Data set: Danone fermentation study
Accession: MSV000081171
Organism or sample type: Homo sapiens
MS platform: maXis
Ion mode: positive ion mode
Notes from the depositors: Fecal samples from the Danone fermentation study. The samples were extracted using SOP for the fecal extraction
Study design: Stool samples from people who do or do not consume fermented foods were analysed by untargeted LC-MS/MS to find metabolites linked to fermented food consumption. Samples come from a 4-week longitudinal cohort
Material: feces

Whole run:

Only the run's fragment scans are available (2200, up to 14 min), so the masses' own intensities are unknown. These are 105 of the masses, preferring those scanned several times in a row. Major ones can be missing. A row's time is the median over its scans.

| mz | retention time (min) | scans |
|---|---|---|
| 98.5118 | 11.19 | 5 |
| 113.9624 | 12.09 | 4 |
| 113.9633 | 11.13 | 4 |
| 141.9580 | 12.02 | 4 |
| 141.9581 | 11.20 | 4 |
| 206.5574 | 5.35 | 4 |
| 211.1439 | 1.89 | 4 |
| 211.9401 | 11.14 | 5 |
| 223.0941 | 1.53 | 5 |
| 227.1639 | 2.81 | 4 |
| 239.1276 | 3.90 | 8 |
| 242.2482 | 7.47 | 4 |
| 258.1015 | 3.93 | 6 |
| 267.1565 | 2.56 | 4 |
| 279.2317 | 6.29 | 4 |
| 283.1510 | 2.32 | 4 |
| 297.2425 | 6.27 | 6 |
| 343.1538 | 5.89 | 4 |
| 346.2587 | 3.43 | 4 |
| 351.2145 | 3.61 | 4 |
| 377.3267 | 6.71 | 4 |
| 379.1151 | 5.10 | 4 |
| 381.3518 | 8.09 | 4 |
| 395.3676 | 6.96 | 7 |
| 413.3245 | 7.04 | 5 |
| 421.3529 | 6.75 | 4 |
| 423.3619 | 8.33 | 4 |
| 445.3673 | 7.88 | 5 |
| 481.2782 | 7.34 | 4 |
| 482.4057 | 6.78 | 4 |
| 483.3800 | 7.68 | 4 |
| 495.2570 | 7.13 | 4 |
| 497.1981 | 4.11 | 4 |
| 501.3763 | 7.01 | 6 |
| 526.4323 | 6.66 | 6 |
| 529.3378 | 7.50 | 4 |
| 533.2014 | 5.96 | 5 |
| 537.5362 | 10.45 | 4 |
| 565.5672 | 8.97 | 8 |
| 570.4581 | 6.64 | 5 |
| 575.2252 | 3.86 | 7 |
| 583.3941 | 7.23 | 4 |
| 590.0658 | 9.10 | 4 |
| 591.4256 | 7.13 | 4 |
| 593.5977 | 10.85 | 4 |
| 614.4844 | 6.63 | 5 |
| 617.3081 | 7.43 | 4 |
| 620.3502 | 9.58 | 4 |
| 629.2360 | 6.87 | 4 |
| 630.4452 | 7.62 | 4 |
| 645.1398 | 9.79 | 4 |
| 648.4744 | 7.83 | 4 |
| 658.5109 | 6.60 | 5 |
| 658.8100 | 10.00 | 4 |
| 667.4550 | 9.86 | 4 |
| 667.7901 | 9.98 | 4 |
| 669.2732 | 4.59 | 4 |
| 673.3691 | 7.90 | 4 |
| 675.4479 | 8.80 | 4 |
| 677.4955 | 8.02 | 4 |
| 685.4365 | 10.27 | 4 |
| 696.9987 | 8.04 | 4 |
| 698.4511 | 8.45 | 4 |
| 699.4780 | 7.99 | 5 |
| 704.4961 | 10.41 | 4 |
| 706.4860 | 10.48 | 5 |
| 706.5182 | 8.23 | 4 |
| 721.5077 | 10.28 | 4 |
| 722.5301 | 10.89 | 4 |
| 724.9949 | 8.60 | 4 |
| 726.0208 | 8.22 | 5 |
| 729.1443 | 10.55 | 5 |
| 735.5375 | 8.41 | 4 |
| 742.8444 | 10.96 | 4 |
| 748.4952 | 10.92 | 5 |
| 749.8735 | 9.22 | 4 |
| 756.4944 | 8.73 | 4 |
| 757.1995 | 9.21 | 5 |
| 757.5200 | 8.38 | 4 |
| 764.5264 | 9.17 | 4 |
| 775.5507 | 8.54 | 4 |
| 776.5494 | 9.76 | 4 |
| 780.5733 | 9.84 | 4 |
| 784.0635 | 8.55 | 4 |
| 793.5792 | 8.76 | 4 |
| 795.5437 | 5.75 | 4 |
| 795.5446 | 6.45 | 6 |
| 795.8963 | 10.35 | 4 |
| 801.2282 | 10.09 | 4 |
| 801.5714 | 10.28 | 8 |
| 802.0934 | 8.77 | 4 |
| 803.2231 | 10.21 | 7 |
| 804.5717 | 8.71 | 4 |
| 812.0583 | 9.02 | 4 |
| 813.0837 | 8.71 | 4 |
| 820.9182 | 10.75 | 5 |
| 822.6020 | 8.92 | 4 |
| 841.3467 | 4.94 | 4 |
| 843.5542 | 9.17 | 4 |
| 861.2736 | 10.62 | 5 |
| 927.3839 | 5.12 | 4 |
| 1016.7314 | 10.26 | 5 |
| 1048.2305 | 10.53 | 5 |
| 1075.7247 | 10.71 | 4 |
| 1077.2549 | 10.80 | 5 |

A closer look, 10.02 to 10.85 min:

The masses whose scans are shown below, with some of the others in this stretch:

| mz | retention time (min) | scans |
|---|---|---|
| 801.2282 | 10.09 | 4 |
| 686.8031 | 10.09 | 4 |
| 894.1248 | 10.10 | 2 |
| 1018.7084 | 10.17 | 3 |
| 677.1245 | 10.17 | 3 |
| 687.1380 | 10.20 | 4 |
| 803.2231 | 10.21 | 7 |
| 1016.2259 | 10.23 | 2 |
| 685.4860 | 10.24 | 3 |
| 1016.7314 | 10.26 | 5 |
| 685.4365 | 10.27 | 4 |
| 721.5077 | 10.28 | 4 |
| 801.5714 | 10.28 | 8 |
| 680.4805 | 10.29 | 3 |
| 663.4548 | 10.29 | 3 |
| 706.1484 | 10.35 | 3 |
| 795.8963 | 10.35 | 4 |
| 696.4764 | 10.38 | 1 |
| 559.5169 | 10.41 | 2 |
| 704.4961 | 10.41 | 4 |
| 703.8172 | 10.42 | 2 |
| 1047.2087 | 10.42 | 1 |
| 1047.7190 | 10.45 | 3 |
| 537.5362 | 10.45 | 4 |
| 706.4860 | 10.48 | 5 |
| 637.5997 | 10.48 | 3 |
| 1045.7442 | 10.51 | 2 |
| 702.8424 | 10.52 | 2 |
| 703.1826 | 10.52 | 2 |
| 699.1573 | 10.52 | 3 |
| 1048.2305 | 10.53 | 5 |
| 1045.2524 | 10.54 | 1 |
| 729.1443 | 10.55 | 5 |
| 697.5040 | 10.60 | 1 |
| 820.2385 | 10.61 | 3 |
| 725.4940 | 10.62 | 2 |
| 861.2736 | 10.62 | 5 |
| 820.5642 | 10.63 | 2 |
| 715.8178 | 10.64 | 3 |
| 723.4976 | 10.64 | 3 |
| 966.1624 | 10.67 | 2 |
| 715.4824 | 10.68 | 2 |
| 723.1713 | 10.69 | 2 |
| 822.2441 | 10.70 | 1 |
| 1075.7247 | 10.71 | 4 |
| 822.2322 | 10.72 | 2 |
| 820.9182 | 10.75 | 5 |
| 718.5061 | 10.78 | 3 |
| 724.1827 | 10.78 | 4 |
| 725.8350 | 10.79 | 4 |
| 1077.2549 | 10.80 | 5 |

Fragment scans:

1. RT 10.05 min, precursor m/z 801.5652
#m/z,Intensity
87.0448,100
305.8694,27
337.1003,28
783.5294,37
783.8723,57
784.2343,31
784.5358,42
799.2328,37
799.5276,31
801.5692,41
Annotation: Neutral losses: NH3 to 784.5358. Low-mass fragments fit 87.0448 C4H7O2+.

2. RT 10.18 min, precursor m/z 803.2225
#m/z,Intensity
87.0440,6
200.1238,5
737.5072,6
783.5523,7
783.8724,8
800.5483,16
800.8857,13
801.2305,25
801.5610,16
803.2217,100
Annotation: Low-mass fragments fit 87.0440 C4H7O2+.

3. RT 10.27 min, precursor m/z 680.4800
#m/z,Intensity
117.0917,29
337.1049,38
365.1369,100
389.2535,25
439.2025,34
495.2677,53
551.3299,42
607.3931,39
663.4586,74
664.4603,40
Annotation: Ion formula probably C42H67NO4P+.

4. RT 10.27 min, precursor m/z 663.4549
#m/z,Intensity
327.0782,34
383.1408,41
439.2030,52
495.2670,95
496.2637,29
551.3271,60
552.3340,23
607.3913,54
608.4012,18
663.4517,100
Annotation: Neutral formula C42H63O4P ([M+H]+); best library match Tris(2,4-di-tert-butylphenyl)phosphate, SMILES CC(C)(C)c1ccc(OP(=O)(Oc2ccc(C(C)(C)C)cc2C(C)(C)C)Oc2ccc(C(C)(C)C)cc2C(C)(C)C)c(C(C)(C)C)c1.
Annotated peaks:
  383.1408 = C22H24O4P+
  439.2030 = C26H32O4P+
  495.2670 = C30H40O4P+
  551.3271 = C34H48O4P+
  552.3340 = C34H49O4P+•
  607.3913 = C38H56O4P+
  608.4012 = C38H57O4P+•
  663.4517 = C42H64O4P+ precursor

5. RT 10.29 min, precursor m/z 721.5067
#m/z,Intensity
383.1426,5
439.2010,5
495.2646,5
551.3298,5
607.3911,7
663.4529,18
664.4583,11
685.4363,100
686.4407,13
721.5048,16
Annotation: Ion formula probably C44H70N2O4P+. Another ion of the same compound would help confirm this. Some main peaks are unassigned, so the spectrum may be mixed.

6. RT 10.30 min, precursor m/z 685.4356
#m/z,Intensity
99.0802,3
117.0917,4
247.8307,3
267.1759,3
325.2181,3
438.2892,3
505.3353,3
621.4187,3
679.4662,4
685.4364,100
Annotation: Appears at about the same time as scan 4, and the two masses fit one molecule, C42H63O4P, as [M+H]+ there and [M+Na]+ here. That would make the ion C42H63NaO4P+.

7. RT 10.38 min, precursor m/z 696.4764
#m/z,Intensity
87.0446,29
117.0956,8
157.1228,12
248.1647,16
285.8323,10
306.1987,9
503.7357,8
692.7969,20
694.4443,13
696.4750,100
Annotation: Low-mass fragments fit 157.1228 C9H17O2+, 87.0446 C4H7O2+.

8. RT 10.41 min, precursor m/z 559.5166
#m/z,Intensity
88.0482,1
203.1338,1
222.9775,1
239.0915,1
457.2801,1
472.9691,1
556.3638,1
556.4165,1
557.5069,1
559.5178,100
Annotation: The ion is C34H68N2NaO2+. Another ion of the same compound would help confirm this.

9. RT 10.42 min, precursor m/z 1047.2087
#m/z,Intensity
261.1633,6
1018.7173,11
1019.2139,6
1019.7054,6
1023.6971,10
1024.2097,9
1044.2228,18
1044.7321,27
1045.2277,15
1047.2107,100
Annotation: Neutral losses: CO to 1019.2139.

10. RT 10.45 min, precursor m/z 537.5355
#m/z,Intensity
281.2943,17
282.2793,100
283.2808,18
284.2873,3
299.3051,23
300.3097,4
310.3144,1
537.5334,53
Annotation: Tentatively N-[2-(hexadecanoylamino)ethyl]hexadecanamide, CCCCCCCCCCCCCCCC(=O)NCCNC(=O)CCCCCCCCCCCCCCC or a related isomer (C34H68N2O2, [M+H]+).
Annotated peaks:
  281.2943 = C18H37N2+
  282.2793 = C18H36NO+
  299.3051 = C18H39N2O+
  537.5334 = C34H69N2O2+ precursor

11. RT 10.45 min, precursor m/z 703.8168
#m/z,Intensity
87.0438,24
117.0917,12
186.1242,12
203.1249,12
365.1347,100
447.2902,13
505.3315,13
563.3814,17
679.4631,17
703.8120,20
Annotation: Low-mass fragments fit 117.0917 C6H13O2+, 87.0438 C4H7O2+.

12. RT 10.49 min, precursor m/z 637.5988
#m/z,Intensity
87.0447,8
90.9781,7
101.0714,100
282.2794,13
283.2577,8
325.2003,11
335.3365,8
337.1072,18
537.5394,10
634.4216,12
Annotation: Likely inorganic or metal-containing ion. A better scan would help confirm this.

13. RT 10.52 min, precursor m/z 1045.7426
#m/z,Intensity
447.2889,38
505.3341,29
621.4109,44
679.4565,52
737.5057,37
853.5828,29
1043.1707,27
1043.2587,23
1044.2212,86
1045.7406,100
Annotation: No confident match or formula.

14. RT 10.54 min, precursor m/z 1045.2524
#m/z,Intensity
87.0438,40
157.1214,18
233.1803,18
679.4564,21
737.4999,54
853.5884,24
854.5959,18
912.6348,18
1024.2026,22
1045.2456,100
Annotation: Low-mass fragments fit 87.0438 C4H7O2+.

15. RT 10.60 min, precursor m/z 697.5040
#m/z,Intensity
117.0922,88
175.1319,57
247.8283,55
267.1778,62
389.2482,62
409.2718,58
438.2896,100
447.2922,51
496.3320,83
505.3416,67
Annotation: Unknown.

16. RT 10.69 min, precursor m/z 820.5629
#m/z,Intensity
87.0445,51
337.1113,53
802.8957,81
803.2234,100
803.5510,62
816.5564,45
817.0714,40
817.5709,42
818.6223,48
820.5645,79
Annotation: Low-mass fragments fit 87.0445 C4H7O2+.

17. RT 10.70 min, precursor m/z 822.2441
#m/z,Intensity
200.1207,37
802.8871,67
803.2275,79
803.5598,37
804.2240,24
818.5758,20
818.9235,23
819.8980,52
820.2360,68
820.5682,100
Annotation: Unassigned.

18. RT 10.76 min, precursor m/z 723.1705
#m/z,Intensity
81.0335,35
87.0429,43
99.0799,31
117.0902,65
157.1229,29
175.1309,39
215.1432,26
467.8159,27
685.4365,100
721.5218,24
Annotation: Low-mass fragments fit 157.1229 C9H17O2+, 81.0335 C5H5O+.

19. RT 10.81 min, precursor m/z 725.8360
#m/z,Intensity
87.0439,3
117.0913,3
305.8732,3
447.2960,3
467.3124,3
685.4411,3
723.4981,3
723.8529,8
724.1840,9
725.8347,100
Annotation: Low-mass fragments fit 117.0913 C6H13O2+, 87.0439 C4H7O2+.

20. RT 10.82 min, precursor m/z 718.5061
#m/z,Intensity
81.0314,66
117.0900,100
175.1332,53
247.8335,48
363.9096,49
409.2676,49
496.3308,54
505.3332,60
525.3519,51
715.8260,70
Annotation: Not annotated.

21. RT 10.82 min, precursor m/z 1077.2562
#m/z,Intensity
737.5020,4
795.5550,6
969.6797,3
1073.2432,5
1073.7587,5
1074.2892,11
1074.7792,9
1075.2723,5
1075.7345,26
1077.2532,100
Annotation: Unassigned.

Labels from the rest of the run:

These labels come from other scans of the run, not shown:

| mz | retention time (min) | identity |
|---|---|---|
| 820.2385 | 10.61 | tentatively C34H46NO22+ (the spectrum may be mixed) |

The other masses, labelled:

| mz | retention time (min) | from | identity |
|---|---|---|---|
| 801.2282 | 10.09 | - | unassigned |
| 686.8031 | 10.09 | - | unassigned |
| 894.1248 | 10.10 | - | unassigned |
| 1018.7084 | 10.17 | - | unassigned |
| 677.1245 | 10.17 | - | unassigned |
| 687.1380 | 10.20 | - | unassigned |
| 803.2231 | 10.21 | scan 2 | unassigned |
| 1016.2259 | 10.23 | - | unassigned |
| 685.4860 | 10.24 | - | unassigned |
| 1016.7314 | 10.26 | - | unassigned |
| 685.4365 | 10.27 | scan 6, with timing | probably [M+Na]+ of the molecule that gives 663.4548 (putatively Tris(2,4-di-tert-butylphenyl)phosphate), usually a lab contaminant |
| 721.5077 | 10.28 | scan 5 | tentatively C44H70N2O4P+ (the spectrum may be mixed) |
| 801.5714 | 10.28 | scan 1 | unassigned |
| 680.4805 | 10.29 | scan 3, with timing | probably [M+NH4]+ of the molecule that gives 663.4548 (putatively Tris(2,4-di-tert-butylphenyl)phosphate), usually a lab contaminant |
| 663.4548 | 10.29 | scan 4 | putatively Tris(2,4-di-tert-butylphenyl)phosphate, C42H63O4P [M+H]+, usually a lab contaminant |
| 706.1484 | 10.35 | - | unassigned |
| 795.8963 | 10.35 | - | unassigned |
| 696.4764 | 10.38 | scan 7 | unassigned |
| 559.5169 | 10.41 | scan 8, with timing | probably [M+Na]+ of the molecule that gives 537.5362 (tentatively N-[2-(hexadecanoylamino)ethyl]hexadecanamide or an isomer), usually a lab contaminant |
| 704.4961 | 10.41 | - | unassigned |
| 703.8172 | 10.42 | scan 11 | unassigned |
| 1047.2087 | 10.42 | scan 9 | unassigned |
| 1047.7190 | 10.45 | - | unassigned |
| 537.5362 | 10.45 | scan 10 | tentatively N-[2-(hexadecanoylamino)ethyl]hexadecanamide or an isomer, C34H68N2O2 [M+H]+, usually a lab contaminant |
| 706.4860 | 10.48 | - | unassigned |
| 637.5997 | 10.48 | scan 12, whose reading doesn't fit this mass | unassigned |
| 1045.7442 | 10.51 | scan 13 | unassigned |
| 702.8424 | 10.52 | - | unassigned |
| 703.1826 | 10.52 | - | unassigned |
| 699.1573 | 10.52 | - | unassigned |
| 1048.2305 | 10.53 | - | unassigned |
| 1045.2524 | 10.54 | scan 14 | unassigned |
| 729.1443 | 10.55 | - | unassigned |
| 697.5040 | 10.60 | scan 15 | unassigned |
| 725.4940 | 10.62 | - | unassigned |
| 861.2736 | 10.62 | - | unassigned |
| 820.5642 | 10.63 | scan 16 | unassigned |
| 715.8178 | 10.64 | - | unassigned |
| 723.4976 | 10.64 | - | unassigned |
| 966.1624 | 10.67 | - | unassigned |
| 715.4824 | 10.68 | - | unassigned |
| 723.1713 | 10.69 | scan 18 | unassigned |
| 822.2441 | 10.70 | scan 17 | unassigned |
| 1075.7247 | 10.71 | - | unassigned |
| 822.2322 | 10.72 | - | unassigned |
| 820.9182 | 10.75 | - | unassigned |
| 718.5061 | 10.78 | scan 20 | unassigned |
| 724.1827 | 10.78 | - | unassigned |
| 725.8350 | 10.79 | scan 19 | unassigned |
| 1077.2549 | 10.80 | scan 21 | unassigned |

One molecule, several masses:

- At 10.29 min, 3 masses probably come from one molecule, putatively Tris(2,4-di-tert-butylphenyl)phosphate (C42H63O4P), usually a lab contaminant: 663.4548 [M+H]+, 685.4365 [M+Na]+ and 680.4805 [M+NH4]+.
- At 10.45 min, 2 masses probably come from one molecule, tentatively N-[2-(hexadecanoylamino)ethyl]hexadecanamide or an isomer (C34H68N2O2), usually a lab contaminant: 537.5362 [M+H]+ and 559.5169 [M+Na]+.